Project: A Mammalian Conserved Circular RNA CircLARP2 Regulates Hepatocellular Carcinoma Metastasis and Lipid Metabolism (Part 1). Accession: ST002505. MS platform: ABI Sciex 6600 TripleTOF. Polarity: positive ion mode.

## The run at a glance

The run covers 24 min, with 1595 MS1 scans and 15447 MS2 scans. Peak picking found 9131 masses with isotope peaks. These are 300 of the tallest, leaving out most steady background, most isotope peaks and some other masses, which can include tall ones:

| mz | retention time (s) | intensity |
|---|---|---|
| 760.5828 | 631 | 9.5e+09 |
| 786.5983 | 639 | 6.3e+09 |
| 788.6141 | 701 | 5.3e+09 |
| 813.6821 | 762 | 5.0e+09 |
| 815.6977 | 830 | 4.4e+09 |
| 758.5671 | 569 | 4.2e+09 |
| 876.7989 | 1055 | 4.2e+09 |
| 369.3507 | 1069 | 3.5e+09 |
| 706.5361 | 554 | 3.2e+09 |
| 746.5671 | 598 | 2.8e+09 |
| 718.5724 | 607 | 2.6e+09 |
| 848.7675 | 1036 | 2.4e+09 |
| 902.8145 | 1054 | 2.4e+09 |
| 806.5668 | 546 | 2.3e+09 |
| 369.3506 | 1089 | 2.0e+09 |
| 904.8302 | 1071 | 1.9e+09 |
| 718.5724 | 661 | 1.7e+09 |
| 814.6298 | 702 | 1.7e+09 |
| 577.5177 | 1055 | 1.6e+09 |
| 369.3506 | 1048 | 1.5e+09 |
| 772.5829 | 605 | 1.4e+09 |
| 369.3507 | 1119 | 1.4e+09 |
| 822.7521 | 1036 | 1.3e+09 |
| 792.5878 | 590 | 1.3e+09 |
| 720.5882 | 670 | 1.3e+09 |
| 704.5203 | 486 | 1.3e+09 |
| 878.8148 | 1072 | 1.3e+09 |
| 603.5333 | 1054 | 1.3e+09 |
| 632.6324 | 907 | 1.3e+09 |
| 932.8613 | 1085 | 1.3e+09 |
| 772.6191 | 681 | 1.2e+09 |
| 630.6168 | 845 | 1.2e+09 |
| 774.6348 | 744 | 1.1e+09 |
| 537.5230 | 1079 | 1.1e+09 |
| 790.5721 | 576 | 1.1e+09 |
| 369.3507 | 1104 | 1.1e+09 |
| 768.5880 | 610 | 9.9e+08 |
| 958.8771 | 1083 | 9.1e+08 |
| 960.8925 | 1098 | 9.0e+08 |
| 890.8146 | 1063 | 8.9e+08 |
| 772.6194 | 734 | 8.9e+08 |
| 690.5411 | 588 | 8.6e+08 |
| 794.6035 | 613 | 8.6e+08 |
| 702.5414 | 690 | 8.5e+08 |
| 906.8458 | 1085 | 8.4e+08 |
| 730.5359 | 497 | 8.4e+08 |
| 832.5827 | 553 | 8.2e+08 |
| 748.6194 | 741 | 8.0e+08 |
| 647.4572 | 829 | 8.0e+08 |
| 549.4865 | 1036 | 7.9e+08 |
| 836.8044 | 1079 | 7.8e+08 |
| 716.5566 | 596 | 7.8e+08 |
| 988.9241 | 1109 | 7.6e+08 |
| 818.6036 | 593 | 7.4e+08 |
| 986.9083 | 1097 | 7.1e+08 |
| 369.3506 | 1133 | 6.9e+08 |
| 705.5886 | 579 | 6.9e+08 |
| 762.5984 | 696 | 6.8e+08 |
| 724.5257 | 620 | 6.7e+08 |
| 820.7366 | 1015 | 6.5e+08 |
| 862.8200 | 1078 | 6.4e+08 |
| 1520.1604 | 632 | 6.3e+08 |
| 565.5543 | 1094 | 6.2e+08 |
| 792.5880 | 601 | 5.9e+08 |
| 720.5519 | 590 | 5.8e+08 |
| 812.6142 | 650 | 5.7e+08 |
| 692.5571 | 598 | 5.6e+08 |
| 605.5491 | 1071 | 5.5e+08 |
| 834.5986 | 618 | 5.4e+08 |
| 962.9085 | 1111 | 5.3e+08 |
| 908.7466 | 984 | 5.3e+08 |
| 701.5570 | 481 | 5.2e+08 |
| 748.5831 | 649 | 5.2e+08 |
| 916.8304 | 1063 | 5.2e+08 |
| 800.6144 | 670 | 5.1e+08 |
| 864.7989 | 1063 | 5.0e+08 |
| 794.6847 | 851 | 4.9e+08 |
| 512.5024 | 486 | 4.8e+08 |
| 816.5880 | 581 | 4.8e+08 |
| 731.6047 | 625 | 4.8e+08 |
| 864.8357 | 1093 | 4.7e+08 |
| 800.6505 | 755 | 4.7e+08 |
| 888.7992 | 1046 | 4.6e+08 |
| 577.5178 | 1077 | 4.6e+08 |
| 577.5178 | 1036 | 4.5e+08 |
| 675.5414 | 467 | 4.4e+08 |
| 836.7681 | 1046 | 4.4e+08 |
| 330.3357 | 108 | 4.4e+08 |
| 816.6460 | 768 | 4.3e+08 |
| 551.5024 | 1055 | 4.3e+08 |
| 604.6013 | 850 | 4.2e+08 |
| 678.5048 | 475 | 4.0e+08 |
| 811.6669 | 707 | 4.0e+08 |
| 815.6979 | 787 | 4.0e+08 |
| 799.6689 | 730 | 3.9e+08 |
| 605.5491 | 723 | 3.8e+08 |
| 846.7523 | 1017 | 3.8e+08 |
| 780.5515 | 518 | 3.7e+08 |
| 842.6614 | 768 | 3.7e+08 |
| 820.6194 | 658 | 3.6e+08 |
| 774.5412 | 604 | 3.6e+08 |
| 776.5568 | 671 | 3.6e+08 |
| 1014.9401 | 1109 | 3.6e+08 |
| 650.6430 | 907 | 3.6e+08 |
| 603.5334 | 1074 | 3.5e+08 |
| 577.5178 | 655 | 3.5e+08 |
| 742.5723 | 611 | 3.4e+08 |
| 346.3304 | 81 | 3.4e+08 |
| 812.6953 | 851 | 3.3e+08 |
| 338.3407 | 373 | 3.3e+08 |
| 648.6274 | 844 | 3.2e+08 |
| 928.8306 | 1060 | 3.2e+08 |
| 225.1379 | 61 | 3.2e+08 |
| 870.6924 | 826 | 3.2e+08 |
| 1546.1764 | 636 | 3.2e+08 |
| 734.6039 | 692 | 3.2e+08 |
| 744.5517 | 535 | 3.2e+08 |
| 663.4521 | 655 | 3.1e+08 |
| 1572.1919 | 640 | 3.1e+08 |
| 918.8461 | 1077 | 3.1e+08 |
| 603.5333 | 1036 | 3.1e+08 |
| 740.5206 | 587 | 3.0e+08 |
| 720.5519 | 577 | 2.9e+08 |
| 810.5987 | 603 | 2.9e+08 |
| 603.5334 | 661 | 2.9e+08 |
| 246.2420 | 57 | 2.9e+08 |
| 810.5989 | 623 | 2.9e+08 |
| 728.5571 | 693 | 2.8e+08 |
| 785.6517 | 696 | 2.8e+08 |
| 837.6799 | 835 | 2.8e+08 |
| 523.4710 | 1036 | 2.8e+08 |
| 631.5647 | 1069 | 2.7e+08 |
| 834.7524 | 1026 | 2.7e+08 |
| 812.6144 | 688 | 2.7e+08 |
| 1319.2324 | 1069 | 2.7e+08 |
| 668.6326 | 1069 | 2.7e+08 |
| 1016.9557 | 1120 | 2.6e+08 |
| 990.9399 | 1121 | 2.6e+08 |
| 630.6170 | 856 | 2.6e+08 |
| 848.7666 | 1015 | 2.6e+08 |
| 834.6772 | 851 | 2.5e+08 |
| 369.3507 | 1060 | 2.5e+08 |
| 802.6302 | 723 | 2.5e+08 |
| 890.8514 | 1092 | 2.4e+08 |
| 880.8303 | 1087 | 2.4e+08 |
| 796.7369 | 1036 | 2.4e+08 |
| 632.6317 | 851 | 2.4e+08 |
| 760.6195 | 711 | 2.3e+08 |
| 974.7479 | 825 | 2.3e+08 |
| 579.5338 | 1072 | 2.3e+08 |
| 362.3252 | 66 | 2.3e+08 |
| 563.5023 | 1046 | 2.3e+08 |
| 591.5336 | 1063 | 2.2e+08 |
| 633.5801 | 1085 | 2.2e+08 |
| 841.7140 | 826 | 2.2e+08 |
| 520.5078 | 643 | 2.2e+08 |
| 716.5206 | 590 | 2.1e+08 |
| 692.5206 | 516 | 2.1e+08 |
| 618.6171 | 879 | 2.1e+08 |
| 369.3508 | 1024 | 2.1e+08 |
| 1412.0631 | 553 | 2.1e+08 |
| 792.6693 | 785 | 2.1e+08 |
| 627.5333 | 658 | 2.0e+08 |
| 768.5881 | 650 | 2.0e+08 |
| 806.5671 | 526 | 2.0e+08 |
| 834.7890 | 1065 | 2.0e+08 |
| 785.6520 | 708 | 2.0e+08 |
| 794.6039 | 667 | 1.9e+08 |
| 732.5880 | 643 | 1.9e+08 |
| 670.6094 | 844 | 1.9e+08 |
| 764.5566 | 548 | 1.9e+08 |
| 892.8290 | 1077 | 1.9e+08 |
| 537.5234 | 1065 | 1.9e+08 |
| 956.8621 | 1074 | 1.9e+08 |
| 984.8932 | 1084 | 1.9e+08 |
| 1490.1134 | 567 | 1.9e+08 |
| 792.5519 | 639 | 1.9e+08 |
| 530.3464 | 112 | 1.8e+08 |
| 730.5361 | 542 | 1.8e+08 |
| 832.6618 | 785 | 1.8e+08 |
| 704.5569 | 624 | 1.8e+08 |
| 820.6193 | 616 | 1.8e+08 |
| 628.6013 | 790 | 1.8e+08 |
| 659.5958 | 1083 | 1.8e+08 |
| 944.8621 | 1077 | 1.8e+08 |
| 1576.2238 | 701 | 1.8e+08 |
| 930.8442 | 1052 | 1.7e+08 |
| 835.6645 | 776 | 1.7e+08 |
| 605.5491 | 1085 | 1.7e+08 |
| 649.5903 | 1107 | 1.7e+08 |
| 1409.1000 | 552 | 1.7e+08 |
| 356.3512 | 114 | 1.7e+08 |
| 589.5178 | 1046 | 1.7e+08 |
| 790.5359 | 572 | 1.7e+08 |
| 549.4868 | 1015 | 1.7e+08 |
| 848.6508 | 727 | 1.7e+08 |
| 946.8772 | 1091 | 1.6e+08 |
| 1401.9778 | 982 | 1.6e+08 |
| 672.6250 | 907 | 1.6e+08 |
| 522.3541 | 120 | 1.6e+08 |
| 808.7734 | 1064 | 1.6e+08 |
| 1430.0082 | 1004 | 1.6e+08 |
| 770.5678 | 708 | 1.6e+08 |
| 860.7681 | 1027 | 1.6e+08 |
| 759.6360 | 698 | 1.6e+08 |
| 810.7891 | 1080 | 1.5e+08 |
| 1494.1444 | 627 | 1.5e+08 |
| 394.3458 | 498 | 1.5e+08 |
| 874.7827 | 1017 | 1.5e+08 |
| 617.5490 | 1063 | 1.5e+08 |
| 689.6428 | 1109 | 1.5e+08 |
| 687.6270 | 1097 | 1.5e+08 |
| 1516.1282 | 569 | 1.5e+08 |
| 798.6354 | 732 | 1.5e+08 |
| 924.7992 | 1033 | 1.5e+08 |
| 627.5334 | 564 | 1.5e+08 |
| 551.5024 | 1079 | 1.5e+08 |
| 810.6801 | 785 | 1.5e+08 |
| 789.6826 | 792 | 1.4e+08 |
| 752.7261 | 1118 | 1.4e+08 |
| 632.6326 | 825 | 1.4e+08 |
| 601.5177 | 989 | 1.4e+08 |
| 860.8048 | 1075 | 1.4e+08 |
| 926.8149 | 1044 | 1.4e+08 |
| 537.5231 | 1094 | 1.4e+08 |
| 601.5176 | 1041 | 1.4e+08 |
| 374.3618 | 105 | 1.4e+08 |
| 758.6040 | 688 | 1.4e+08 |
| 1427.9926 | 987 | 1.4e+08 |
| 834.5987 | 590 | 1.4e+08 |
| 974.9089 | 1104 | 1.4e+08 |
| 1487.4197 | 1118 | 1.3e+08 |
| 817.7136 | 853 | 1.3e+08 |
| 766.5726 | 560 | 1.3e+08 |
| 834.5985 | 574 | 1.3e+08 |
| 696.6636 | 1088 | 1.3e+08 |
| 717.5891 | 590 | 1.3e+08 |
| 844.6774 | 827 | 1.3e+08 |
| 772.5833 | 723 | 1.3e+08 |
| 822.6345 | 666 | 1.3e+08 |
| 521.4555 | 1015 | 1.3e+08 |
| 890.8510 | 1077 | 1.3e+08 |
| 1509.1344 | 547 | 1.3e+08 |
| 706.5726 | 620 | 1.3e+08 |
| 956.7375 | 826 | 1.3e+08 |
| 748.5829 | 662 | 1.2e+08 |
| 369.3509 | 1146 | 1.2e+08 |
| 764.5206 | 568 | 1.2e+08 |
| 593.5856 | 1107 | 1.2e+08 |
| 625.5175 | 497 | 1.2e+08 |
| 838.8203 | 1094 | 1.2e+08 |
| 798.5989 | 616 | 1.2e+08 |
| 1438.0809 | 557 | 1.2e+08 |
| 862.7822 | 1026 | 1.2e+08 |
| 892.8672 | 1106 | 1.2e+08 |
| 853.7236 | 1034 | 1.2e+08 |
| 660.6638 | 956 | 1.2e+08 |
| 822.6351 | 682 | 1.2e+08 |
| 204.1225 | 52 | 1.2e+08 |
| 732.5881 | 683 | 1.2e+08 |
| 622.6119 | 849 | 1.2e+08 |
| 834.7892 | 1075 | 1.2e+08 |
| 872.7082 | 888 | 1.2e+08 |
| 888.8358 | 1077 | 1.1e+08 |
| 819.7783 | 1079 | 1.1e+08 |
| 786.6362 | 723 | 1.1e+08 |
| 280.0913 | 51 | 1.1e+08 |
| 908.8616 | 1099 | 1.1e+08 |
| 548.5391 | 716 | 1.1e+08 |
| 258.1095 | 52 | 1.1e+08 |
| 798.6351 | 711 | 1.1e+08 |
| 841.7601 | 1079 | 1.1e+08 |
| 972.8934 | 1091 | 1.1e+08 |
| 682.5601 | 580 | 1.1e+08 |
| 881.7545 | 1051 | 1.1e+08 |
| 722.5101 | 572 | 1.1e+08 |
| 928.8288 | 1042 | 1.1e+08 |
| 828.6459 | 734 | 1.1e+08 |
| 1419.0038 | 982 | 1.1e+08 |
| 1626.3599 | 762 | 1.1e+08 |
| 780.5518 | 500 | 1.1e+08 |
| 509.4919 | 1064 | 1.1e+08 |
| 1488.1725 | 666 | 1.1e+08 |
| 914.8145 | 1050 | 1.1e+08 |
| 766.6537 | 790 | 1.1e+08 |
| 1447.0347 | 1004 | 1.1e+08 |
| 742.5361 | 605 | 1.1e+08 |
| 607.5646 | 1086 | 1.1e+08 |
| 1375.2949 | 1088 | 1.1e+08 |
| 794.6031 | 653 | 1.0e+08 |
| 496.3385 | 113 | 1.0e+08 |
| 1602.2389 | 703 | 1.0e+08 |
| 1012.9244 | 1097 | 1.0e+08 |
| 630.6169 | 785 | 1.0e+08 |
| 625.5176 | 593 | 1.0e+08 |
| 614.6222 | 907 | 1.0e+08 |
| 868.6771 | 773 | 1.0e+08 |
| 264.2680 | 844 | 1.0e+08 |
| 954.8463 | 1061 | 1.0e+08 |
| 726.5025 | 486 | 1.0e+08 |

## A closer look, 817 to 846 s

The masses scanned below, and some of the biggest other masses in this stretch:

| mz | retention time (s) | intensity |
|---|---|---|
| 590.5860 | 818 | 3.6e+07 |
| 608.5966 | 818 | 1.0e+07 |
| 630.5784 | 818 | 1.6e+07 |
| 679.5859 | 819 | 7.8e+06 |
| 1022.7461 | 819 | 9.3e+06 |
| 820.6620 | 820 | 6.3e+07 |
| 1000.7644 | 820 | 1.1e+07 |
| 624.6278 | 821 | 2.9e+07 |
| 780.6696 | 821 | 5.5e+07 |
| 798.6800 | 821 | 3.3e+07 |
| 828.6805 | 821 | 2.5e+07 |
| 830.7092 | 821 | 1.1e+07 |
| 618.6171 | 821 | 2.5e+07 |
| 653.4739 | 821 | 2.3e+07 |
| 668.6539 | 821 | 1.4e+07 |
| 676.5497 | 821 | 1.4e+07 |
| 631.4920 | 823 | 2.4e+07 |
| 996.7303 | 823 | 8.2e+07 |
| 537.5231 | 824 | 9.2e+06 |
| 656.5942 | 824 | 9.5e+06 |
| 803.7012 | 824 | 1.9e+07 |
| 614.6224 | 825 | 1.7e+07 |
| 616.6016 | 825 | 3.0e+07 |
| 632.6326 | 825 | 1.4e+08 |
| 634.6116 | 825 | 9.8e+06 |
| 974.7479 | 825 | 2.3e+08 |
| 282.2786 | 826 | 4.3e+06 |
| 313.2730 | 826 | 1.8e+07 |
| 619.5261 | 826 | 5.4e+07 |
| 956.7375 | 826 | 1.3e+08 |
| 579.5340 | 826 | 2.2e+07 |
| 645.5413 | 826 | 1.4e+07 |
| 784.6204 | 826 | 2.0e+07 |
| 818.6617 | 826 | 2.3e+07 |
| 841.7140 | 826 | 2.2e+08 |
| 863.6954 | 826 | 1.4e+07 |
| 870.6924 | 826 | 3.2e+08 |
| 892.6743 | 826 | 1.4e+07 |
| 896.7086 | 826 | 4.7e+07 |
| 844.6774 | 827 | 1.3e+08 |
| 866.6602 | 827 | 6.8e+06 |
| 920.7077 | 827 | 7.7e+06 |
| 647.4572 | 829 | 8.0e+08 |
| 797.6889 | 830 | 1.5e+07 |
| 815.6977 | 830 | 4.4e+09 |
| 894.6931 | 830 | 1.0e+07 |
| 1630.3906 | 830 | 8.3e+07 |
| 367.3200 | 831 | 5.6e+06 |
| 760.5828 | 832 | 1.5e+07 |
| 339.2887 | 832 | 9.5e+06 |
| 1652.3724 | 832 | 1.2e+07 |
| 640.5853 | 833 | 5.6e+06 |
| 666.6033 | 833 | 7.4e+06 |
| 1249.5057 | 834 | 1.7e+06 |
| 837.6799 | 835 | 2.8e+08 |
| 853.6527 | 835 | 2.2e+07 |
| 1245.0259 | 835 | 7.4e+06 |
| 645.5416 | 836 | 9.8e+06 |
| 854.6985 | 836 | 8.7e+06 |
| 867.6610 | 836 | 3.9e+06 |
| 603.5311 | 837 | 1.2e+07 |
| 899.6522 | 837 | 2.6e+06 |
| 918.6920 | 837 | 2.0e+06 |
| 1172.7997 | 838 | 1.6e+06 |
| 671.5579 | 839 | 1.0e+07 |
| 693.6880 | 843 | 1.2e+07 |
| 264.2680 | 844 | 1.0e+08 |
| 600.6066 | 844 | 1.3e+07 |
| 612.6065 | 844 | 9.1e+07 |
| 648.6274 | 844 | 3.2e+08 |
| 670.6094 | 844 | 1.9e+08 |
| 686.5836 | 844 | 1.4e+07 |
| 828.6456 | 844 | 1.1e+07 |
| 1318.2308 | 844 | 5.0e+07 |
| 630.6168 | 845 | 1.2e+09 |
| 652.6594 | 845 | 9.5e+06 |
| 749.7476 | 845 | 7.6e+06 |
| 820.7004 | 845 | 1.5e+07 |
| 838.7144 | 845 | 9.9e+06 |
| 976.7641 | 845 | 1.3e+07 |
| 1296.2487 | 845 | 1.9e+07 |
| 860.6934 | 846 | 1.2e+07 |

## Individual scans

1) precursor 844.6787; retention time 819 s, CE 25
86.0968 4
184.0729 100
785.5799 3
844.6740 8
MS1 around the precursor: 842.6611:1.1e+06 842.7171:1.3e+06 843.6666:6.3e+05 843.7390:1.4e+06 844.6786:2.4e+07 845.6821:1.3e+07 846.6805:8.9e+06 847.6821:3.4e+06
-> Fragments are those of a phosphatidylcholine. Mass fits PC 40:1, C48H94NO8P, as [M+H]+.
Assigned peaks:
  184.0729: C5H15NO4P+
  844.6740: C48H95NO8P+ precursor

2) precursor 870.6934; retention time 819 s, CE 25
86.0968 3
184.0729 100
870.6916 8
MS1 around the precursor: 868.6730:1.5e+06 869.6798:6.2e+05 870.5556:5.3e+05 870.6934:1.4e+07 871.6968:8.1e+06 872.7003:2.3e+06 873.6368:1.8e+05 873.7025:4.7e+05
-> [M+H]+ of PC 42:2, C50H96NO8P. Estimated probability 0.98.
Assigned peaks:
  184.0729: C5H15NO4P+
  870.6916: C50H97NO8P+ precursor

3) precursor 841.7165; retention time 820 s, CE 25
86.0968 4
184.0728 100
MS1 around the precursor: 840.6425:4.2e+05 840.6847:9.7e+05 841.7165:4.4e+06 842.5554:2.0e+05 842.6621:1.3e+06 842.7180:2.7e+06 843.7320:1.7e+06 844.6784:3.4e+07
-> [M+H]+ of SM 44:2;O2, C49H97N2O6P. Estimated probability 0.97.
Assigned peaks:
  184.0728: C5H15NO4P+

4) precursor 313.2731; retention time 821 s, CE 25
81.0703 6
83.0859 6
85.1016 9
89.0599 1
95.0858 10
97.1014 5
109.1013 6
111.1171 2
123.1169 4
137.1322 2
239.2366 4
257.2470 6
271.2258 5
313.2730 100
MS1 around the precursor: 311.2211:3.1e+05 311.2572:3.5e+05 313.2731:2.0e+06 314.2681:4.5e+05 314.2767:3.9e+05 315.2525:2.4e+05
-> The ion is C19H37O3+. Possibly formed in the source. Estimated probability 1.00.
Assigned peaks:
  81.0703: C6H9+
  83.0859: C6H11+
  85.1016: C6H13+
  95.0858: C7H11+
  97.1014: C7H13+
  109.1013: C8H13+
  111.1171: C8H15+
  123.1169: C9H15+
  137.1322: C10H17+
  239.2366: C16H31O+
  257.2470: C16H33O2+
  313.2730: C19H37O3+ precursor

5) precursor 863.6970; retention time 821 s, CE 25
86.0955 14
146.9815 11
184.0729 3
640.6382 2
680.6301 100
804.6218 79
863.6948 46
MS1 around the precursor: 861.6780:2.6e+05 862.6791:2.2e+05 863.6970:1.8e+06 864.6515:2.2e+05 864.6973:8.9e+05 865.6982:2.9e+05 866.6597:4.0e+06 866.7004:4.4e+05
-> Elutes with scan 3, and together they fit one molecule, C49H97N2O6P, as [M+H]+ there and [M+Na]+ here. That would make the ion C49H97N2NaO6P+.
Assigned peaks:
  86.0955: C5H12N+
  146.9815: C2H5NaO4P+
  680.6301: C44H83NNaO2+
  863.6948: C49H97N2NaO6P+ precursor

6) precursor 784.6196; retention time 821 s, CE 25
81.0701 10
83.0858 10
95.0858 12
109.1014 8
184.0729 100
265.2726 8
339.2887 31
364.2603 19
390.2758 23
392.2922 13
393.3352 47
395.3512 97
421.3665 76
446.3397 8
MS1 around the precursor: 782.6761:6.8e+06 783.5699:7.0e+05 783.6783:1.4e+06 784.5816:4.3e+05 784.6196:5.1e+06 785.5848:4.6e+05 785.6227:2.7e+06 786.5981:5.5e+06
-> The ion is C45H87NO7P+. Estimated probability 1.00.
Assigned peaks:
  81.0701: C6H9+
  83.0858: C6H11+
  95.0858: C7H11+
  109.1014: C8H13+
  184.0729: C5H15NO4P+
  339.2887: C21H39O3+
  364.2603: C18H39NO4P+
  390.2758: C20H41NO4P+
  392.2922: C20H43NO4P+
  395.3512: C25H47O3+
  421.3665: C27H49O3+
  446.3397: C24H49NO4P+

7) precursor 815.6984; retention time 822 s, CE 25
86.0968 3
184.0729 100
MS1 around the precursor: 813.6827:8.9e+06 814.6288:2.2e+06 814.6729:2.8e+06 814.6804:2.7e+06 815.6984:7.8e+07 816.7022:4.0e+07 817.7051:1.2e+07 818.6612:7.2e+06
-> [M+H]+ of SM 42:1;O2, C47H95N2O6P. Estimated probability 0.91.
Assigned peaks:
  184.0729: C5H15NO4P+

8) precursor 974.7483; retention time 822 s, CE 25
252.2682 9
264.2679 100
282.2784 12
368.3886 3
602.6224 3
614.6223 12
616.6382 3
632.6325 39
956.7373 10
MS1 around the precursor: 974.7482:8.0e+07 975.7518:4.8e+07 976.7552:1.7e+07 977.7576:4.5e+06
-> C54H103NO13, seen as [M+H]+: Hex2Cer 18:1;O2/24:0. Double-bond positions are not determined.
Assigned peaks:
  252.2682: C17H34N+
  264.2679: C18H34N+
  282.2784: C18H36NO+
  602.6224: C41H80NO+
  614.6223: C42H80NO+
  632.6325: C42H82NO2+

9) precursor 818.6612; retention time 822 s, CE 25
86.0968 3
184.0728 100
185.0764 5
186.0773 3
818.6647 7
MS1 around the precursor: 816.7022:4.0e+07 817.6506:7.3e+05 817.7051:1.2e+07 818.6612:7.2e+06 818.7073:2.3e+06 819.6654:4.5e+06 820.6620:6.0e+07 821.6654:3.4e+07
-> [M+H]+ of PC 38:0, C46H92NO8P (rule-based lipid annotation).
Assigned peaks:
  184.0728: C5H15NO4P+
  818.6647: C46H93NO8P+ precursor

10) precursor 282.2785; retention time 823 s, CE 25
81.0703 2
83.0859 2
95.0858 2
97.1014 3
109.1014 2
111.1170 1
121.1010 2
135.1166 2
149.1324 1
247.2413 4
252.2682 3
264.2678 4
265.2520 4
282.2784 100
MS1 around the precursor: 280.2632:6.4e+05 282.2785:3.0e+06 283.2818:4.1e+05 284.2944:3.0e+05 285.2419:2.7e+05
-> The ion is C18H36NO+. Possibly formed in the source. Estimated probability 1.00.
Assigned peaks:
  81.0703: C6H9+
  83.0859: C6H11+
  95.0858: C7H11+
  97.1014: C7H13+
  109.1014: C8H13+
  111.1170: C8H15+
  121.1010: C9H13+
  135.1166: C10H15+
  149.1324: C11H17+
  247.2413: C18H31+
  252.2682: C17H34N+
  264.2678: C18H34N+
  265.2520: C18H33O+
  282.2784: C18H36NO+ precursor

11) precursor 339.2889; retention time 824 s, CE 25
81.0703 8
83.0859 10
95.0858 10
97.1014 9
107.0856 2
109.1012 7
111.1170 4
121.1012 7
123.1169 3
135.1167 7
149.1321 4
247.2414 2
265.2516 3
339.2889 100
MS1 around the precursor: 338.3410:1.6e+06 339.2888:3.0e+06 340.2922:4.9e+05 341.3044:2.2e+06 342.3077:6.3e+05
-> The ion is C21H39O3+. Possibly formed in the source. Estimated probability 1.00.
Assigned peaks:
  81.0703: C6H9+
  83.0859: C6H11+
  95.0858: C7H11+
  97.1014: C7H13+
  107.0856: C8H11+
  109.1012: C8H13+
  111.1170: C8H15+
  121.1012: C9H13+
  123.1169: C9H15+
  135.1167: C10H15+
  149.1321: C11H17+
  247.2414: C18H31+
  339.2889: C21H39O3+ precursor

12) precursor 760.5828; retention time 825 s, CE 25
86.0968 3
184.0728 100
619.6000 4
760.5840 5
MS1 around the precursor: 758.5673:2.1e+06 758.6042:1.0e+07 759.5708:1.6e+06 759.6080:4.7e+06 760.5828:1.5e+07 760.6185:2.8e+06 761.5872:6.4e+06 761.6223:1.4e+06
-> Ion C42H83NO8P+, likely [M+H]+ of C42H82NO8P; structure open. Estimated probability 0.94.
Assigned peaks:
  184.0728: C5H15NO4P+
  760.5840: C42H83NO8P+ precursor

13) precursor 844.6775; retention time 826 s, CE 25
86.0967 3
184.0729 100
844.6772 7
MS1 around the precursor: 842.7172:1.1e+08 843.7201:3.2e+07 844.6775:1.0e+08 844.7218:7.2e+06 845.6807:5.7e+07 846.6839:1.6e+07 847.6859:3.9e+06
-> Ion C48H95NO8P+, likely [M+H]+ of C48H94NO8P; structure open. Estimated probability 1.00. Class: Glycerophospholipids.
Assigned peaks:
  184.0729: C5H15NO4P+
  844.6772: C48H95NO8P+ precursor

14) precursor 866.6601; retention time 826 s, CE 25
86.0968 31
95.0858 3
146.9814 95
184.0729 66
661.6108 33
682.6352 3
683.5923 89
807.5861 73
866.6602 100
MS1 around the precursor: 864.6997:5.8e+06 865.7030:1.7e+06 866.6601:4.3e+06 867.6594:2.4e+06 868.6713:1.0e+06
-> [M+Na]+ of PC 40:1, C48H94NO8P. Another ion of the same compound would help confirm this. Estimated probability 0.93.
Assigned peaks:
  86.0968: C5H12N+
  146.9814: C2H5NaO4P+
  661.6108: C41H82NaO4+
  807.5861: C45H85NaO8P+
  866.6602: C48H94NNaO8P+ precursor

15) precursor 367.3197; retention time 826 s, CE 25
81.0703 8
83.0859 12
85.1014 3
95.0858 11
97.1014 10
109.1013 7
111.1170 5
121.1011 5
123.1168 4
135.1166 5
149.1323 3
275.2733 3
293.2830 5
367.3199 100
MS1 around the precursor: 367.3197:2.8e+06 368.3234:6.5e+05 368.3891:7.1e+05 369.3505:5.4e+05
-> The ion is C23H43O3+. Estimated probability 1.00.
Assigned peaks:
  81.0703: C6H9+
  83.0859: C6H11+
  85.1014: C6H13+
  95.0858: C7H11+
  97.1014: C7H13+
  109.1013: C8H13+
  111.1170: C8H15+
  121.1011: C9H13+
  123.1168: C9H15+
  135.1166: C10H15+
  149.1323: C11H17+
  275.2733: C20H35+
  367.3199: C23H43O3+ precursor

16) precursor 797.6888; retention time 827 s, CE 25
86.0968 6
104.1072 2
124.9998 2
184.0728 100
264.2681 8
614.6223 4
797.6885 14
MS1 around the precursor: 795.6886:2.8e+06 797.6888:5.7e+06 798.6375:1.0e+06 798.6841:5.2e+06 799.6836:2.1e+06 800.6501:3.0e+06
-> The ion is C47H94N2O5P+. Another ion of the same compound would help confirm this. Estimated probability 0.94.
Assigned peaks:
  86.0968: C5H12N+
  184.0728: C5H15NO4P+
  264.2681: C18H34N+
  614.6223: C42H80NO+
  797.6885: C47H94N2O5P+ precursor

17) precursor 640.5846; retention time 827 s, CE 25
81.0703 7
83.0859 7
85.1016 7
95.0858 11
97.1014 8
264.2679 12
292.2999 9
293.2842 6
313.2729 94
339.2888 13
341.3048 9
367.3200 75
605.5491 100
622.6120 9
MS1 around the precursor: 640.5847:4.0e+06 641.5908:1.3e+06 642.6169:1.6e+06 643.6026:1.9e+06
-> [M+NH4]+ of DG 16:0_20:1, C39H74O5 (rule-based lipid annotation). Chain lengths come from the fragments; sn-positions and double-bond positions are open.
Assigned peaks:
  81.0703: C6H9+
  83.0859: C6H11+
  85.1016: C6H13+
  95.0858: C7H11+
  97.1014: C7H13+
  264.2679: C18H34N+
  292.2999: C20H38N+
  293.2842: C20H37O+
  339.2888: C21H39O3+
  341.3048: C21H41O3+
  367.3200: C23H43O3+
  605.5491: C39H73O4+

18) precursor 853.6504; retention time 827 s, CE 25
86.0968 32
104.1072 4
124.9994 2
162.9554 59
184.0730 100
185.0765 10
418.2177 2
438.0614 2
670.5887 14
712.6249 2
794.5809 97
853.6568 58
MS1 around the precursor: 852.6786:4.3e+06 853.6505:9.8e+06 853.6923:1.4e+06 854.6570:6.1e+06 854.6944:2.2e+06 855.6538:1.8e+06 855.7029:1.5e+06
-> Neutral losses: C3H9N to 794.5809. By mass alone: 86.0968 C5H12N+. No confident formula. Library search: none.

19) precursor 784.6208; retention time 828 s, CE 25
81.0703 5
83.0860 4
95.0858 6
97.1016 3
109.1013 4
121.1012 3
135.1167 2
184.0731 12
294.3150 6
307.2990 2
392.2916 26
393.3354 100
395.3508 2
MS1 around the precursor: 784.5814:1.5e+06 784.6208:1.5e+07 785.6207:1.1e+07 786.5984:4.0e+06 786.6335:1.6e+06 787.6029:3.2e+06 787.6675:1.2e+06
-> The ion is C45H87NO7P+. Estimated probability 1.00.
Assigned peaks:
  81.0703: C6H9+
  95.0858: C7H11+
  184.0731: C5H15NO4P+
  294.3150: C20H40N+
  392.2916: C20H43NO4P+
  393.3354: C25H45O3+

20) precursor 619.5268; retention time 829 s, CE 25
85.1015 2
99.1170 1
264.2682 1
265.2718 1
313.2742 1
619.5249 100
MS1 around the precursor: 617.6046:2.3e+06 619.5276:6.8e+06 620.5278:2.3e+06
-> Ion formula probably C37H72NaO5+.
Assigned peaks:
  85.1015: C6H13+
  99.1170: C7H15+
  313.2742: C19H37O3+
  619.5249: C37H72NaO5+ precursor

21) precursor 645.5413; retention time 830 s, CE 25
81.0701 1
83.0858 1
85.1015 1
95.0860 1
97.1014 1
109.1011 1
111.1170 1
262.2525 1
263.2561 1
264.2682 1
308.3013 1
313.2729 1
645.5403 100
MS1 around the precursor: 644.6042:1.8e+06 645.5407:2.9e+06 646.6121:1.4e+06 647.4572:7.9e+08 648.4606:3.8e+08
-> Ion formula probably C39H74NaO5+. Estimated probability 0.52.
Assigned peaks:
  81.0701: C6H9+
  83.0858: C6H11+
  85.1015: C6H13+
  95.0860: C7H11+
  97.1014: C7H13+
  109.1011: C8H13+
  111.1170: C8H15+
  645.5403: C39H74NaO5+ precursor

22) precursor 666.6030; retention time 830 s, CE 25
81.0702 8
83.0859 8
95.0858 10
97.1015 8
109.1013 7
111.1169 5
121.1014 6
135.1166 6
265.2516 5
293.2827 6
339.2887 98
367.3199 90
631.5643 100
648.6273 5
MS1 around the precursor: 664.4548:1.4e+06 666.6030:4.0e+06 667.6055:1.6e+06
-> Fragments are those of a diacylglycerol. Mass fits DG 18:1_20:1, C41H76O5, as [M+NH4]+.
Assigned peaks:
  81.0702: C6H9+
  83.0859: C6H11+
  95.0858: C7H11+
  97.1015: C7H13+
  109.1013: C8H13+
  111.1169: C8H15+
  121.1014: C9H13+
  135.1166: C10H15+
  339.2887: C21H39O3+
  367.3199: C23H43O3+
  631.5643: C41H75O4+

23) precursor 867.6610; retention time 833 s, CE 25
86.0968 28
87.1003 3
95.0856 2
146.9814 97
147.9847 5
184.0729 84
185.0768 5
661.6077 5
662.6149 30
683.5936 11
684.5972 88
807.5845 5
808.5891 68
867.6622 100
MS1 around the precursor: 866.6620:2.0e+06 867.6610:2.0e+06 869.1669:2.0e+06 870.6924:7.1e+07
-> Neutral losses: C3H9N to 808.5891. By mass alone: 86.0968 C5H12N+. No confident formula. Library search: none.

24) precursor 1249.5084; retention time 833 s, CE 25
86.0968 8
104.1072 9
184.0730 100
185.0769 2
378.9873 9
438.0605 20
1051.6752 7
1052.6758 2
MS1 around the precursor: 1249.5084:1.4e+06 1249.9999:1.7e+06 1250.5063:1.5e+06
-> By mass alone: 104.1072 C5H14NO+, 86.0968 C5H12N+. No confident formula. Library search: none. The spectrum may be mixed.

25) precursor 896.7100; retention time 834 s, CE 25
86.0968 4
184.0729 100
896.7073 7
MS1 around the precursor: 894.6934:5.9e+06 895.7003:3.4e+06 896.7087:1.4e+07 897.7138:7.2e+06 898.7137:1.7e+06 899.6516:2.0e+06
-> Likely the lipid PC 44:3 (C52H98NO8P, [M+H]+). Estimated probability 0.87.
Assigned peaks:
  184.0729: C5H15NO4P+
  896.7073: C52H99NO8P+ precursor

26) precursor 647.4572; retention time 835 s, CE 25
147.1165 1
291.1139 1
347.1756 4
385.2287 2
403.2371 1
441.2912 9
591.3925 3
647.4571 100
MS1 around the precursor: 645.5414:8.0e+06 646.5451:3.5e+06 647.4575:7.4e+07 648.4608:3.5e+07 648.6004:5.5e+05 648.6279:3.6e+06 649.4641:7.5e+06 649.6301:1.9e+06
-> Tentatively Irgafos 168, CC(C)(C)c1ccc(OP(Oc2ccc(C(C)(C)C)cc2C(C)(C)C)Oc2ccc(C(C)(C)C)cc2C(C)(C)C)c(C(C)(C)C)c1 or a related isomer (C42H63O3P, [M+H]+). Estimated probability 0.54.
Chance of each structure for C42H63O3P [M+H]+:
  Irgafos 168, CC(C)(C)c1ccc(OP(Oc2ccc(C(C)(C)C)cc2C(C)(C)C)Oc2ccc(C(C)(C)C)cc2C(C)(C)C)c(C(C)(C)C)c1 (31%)
  tris(3,5-ditert-butylphenyl) phosphite, CC(C)(C)c1cc(OP(Oc2cc(C(C)(C)C)cc(C(C)(C)C)c2)Oc2cc(C(C)(C)C)cc(C(C)(C)C)c2)cc(C(C)(C)C)c1 (7%)
  something else (62%)
Assigned peaks:
  147.1165: C11H15+
  291.1139: C16H20O3P+
  647.4571: C42H64O3P+ precursor

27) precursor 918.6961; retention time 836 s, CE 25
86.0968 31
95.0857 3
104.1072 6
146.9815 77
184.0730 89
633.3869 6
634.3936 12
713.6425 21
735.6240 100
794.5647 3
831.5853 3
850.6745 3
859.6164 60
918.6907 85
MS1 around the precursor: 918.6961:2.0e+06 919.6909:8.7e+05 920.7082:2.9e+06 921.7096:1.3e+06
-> By mass alone: 104.1072 C5H14NO+, 86.0968 C5H12N+. No confident formula. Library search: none.

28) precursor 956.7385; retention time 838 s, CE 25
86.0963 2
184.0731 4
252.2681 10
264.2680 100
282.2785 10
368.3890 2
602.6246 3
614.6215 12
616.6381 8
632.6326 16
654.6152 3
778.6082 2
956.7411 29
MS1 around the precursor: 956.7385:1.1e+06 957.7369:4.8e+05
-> This mass peaks at the same time as that of scan 8, and the two masses fit one molecule, C54H103NO13, as [M+H]+ there and [M+H-H2O]+ here. Tentatively the lipid Hex2Cer 42:1;O2 (C54H103NO13, [M+H-H2O]+). Estimated probability 0.66.
Assigned peaks:
  252.2681: C17H34N+
  264.2680: C18H34N+
  282.2785: C18H36NO+
  616.6381: C42H82NO+
  632.6326: C42H82NO2+
  956.7411: C54H102NO12+ precursor

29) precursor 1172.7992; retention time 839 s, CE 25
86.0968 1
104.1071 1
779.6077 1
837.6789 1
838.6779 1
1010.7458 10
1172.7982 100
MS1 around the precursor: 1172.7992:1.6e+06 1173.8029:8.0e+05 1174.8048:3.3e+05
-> Tentatively CCCCCCCCCCCCCCCCCCCCCCCCC=CC(O)C(COC1OC(CO)C(OC2OC(CO)C(OC3OC(CO)C(O)C(O)C3O)C(O)C2O)C(O)C1O)NC(=O)CCCCCCCCCCCCC or a related isomer (C61H115NO18, [M+Na]+). Another ion of the same compound would help confirm this. Estimated probability 0.52.
Assigned peaks:
  86.0968: C5H12N+
  104.1071: C5H14NO+
  837.6789: C48H94NaO9+
  838.6779: C49H92NO9+
  1010.7458: C55H105NNaO13+
  1172.7982: C61H115NNaO18+ precursor

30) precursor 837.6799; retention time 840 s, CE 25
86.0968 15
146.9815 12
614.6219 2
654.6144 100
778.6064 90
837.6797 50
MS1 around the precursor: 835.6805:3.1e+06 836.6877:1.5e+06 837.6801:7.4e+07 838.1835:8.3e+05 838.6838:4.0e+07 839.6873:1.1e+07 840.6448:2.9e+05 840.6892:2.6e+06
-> Likely the lipid SM 42:1;O2 (C47H95N2O6P, [M+Na]+). Estimated probability 0.84.
Assigned peaks:
  86.0968: C5H12N+
  146.9815: C2H5NaO4P+
  654.6144: C42H81NNaO2+
  778.6064: C44H86NNaO6P+
  837.6797: C47H95N2NaO6P+ precursor

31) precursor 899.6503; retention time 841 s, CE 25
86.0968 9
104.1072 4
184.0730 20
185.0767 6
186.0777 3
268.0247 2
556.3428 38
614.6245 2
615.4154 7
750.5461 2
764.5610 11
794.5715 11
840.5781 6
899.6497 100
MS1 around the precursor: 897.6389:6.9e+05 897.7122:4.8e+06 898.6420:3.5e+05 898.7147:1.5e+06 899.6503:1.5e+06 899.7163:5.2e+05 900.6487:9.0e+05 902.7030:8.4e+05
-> Neutral losses: C3H9N to 840.5781. By mass alone: 104.1072 C5H14NO+, 86.0968 C5H12N+. No confident formula. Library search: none.

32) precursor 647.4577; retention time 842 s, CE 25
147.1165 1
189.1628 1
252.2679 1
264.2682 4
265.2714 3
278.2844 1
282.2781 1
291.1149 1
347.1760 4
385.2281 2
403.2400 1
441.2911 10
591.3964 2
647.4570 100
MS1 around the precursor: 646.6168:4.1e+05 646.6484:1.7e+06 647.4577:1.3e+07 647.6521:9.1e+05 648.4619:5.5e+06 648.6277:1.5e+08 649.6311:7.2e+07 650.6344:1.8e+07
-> Ion C42H64O3P+, likely [M+H]+ of C42H63O3P; structure open. Estimated probability 0.85. Class: Benzene and substituted derivatives.
Assigned peaks:
  147.1165: C11H15+
  291.1149: C16H20O3P+
  403.2400: C24H36O3P+
  591.3964: C38H56O3P+
  647.4570: C42H64O3P+ precursor

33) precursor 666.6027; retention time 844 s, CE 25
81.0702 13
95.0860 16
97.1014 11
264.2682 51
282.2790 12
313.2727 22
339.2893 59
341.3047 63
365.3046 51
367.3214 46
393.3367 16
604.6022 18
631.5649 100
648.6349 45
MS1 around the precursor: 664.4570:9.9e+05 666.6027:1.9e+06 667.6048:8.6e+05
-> The ion is C41H80NO5+. Estimated probability 0.94. Class: Glycerolipids. This scan alone may not settle the call.
Assigned peaks:
  81.0702: C6H9+
  95.0860: C7H11+
  97.1014: C7H13+
  264.2682: C18H34N+
  282.2790: C18H36NO+
  339.2893: C21H39O3+
  341.3047: C21H41O3+
  365.3046: C23H41O3+
  367.3214: C23H43O3+
  393.3367: C25H45O3+
  604.6022: C40H78NO2+
  631.5649: C41H75O4+

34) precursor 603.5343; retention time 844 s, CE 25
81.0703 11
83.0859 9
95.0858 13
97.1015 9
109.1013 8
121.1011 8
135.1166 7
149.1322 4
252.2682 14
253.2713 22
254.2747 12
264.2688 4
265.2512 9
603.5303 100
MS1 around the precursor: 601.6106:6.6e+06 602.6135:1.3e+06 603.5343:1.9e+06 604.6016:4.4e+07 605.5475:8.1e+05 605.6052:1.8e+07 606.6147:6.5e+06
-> By mass alone: 149.1322 C11H17+, 135.1166 C10H15+, 121.1011 C9H13+, 109.1013 C8H13+, 97.1015 C7H13+, 95.0858 C7H11+, 83.0859 C6H11+, 81.0703 C6H9+. No confident formula. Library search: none.

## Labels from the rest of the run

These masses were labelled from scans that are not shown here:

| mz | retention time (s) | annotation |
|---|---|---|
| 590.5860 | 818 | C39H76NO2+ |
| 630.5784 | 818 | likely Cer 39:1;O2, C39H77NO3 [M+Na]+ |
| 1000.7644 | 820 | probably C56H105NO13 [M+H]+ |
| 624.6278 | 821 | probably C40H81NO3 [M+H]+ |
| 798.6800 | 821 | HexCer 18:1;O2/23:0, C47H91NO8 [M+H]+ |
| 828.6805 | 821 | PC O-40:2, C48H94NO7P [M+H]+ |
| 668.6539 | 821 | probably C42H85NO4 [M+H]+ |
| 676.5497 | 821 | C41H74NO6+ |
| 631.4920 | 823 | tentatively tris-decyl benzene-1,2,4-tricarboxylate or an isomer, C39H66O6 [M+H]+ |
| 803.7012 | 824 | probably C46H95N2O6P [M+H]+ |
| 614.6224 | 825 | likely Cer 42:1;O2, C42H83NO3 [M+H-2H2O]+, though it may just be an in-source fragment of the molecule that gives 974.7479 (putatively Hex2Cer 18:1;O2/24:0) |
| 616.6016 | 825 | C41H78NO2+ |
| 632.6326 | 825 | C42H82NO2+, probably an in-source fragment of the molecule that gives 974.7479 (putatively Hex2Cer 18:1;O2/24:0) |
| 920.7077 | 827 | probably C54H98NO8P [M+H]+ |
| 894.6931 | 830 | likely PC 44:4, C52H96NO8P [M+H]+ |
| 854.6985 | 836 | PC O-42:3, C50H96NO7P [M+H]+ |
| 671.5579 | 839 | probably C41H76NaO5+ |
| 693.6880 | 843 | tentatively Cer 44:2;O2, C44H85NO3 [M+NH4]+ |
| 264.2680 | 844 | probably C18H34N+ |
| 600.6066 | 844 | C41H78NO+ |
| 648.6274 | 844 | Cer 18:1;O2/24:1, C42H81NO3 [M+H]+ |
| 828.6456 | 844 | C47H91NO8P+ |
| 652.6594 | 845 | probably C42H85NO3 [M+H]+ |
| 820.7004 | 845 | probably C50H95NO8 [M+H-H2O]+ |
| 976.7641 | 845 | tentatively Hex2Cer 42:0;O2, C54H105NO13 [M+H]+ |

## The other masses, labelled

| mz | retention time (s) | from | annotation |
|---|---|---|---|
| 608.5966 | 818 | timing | probably [M+H]+ of the molecule that gives 630.5784 (likely Cer 39:1;O2) |
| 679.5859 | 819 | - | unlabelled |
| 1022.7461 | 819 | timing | probably [M+Na]+ of the molecule that gives 1000.7644 (C56H105NO13) |
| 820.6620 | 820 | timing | probably [M+Na]+ of the molecule that gives 798.6800 (HexCer 18:1;O2/23:0) |
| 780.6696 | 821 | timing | probably [M+H-H2O]+ of the molecule that gives 798.6800 (HexCer 18:1;O2/23:0) |
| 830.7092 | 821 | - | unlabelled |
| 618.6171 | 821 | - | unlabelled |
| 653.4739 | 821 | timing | probably [M+Na]+ of the molecule that gives 631.4920 (tentatively tris-decyl benzene-1,2,4-tricarboxylate or an isomer) |
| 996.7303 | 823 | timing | probably [M+Na]+ of the molecule that gives 974.7479 (putatively Hex2Cer 18:1;O2/24:0) |
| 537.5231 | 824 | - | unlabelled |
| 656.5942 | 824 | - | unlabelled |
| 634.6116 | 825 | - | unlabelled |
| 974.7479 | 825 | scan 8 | putatively Hex2Cer 18:1;O2/24:0, C54H103NO13 [M+H]+ |
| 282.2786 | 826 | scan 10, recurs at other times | C18H36NO+ (perhaps background, or a peak's tail) |
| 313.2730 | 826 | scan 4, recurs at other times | C19H37O3+ (perhaps background, or a peak's tail) |
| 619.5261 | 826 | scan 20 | tentatively C37H72NaO5+ |
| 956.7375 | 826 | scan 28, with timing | probably [M+H-H2O]+ of the molecule that gives 974.7479 (putatively Hex2Cer 18:1;O2/24:0) |
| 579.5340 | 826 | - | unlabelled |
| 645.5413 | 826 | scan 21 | tentatively C39H74NaO5+ |
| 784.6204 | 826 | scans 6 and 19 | C45H87NO7P+ |
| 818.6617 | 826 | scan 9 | PC 38:0, C46H92NO8P [M+H]+ |
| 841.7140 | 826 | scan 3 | SM 44:2;O2, C49H97N2O6P [M+H]+ |
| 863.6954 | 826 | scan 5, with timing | probably [M+Na]+ of the molecule that gives 841.7140 (SM 44:2;O2) |
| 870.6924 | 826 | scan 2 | PC 42:2, C50H96NO8P [M+H]+ |
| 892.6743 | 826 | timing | probably [M+Na]+ of the molecule that gives 870.6924 (PC 42:2) |
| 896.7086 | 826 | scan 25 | likely PC 44:3, C52H98NO8P [M+H]+ |
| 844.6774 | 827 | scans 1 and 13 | PC 40:1, C48H94NO8P [M+H]+ |
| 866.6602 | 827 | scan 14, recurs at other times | likely PC 40:1, C48H94NO8P [M+Na]+ (perhaps background, or a peak's tail) |
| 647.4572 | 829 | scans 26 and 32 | tentatively Irgafos 168 or an isomer, C42H63O3P [M+H]+, usually a lab contaminant |
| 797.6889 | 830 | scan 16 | probably C47H94N2O5P+ |
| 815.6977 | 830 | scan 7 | SM 42:1;O2, C47H95N2O6P [M+H]+ |
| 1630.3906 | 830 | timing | probably [2M+H]+ of the molecule that gives 815.6977 (SM 42:1;O2) |
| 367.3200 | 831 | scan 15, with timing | C23H43O3+, probably an in-source fragment of the molecule that gives 666.6033 (DG 18:1_20:1) |
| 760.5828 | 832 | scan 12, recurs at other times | probably C42H82NO8P [M+H]+ (perhaps background, or a peak's tail) |
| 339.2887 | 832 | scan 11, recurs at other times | C21H39O3+ (perhaps background, or a peak's tail) |
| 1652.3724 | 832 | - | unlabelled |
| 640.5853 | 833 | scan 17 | DG 16:0_20:1, C39H74O5 [M+NH4]+ |
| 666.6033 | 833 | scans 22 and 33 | DG 18:1_20:1, C41H76O5 [M+NH4]+ |
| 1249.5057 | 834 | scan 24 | unlabelled |
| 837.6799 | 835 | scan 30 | likely SM 42:1;O2, C47H95N2O6P [M+Na]+ |
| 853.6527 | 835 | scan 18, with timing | probably [M+K]+ of the molecule that gives 837.6799 (likely SM 42:1;O2) |
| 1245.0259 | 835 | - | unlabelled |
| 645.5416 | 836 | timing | probably [M+Na]+ of the molecule that gives 640.5853 (DG 16:0_20:1) |
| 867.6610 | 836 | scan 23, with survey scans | probably an isotope peak of 866.6597 |
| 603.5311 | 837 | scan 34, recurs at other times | unlabelled (perhaps background, or a peak's tail) |
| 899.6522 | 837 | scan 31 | unlabelled |
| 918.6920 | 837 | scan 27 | unlabelled |
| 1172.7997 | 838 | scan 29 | tentatively CCCCCCCCCCCCCCCCCCCCCCCCC=CC(O)C(COC1OC(CO)C(OC2OC(CO)C(OC3OC(CO)C(O)C(O)C3O)C(O)C2O)C(O)C1O)NC(=O)CCCCCCCCCCCCC or an isomer, C61H115NO18 [M+Na]+ |
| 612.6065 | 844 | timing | probably [M+H-2H2O]+ of the molecule that gives 648.6274 (Cer 18:1;O2/24:1) |
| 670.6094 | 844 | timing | probably [M+Na]+ of the molecule that gives 648.6274 (Cer 18:1;O2/24:1) |
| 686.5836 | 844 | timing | probably [M+K]+ of the molecule that gives 648.6274 (Cer 18:1;O2/24:1) |
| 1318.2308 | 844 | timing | probably [2M+Na]+ of the molecule that gives 648.6274 (Cer 18:1;O2/24:1) |
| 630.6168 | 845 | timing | probably [M+H-H2O]+ of the molecule that gives 648.6274 (Cer 18:1;O2/24:1) |
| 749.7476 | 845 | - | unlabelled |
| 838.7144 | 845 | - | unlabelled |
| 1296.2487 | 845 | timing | probably [2M+H]+ of the molecule that gives 648.6274 (Cer 18:1;O2/24:1) |
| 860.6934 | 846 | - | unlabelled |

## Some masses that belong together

- At 818 s, 2 masses probably come from one molecule, likely Cer 39:1;O2 (C39H77NO3): 630.5784 [M+Na]+ and 608.5966 [M+H]+.
- At 820 s, 2 masses probably come from one molecule, C56H105NO13: 1000.7644 [M+H]+ and 1022.7461 [M+Na]+.
- At 821 s, 3 masses probably come from one molecule, HexCer 18:1;O2/23:0 (C47H91NO8): 798.6800 [M+H]+, 820.6620 [M+Na]+ and 780.6696 [M+H-H2O]+.
- At 823 s, 2 masses probably come from one molecule, tentatively tris-decyl benzene-1,2,4-tricarboxylate or an isomer (C39H66O6): 631.4920 [M+H]+ and 653.4739 [M+Na]+.
- At 825 s, 4 masses probably come from one molecule, putatively Hex2Cer 18:1;O2/24:0 (C54H103NO13): 974.7479 [M+H]+, 996.7303 [M+Na]+, 956.7375 [M+H-H2O]+ and 632.6326 fragment.
- At 826 s, 2 masses probably come from one molecule, PC 42:2 (C50H96NO8P): 870.6924 [M+H]+ and 892.6743 [M+Na]+.
- At 826 s, 2 masses probably come from one molecule, SM 44:2;O2 (C49H97N2O6P): 841.7140 [M+H]+ and 863.6954 [M+Na]+.
- At 830 s, 2 masses probably come from one molecule, SM 42:1;O2 (C47H95N2O6P): 815.6977 [M+H]+ and 1630.3906 [2M+H]+.
- At 833 s, 2 masses probably come from one molecule, DG 18:1_20:1 (C41H76O5): 666.6033 [M+NH4]+ and 367.3200 fragment.
- At 833 s, 2 masses probably come from one molecule, DG 16:0_20:1 (C39H74O5): 640.5853 [M+NH4]+ and 645.5416 [M+Na]+.
- At 835 s, 2 masses probably come from one molecule, likely SM 42:1;O2 (C47H95N2O6P): 837.6799 [M+Na]+ and 853.6527 [M+K]+.
- At 844 s, 7 masses probably come from one molecule, Cer 18:1;O2/24:1 (C42H81NO3): 648.6274 [M+H]+, 670.6094 [M+Na]+, 686.5836 [M+K]+, 630.6168 [M+H-H2O]+, 612.6065 [M+H-2H2O]+, 1296.2487 [2M+H]+ and 1318.2308 [2M+Na]+.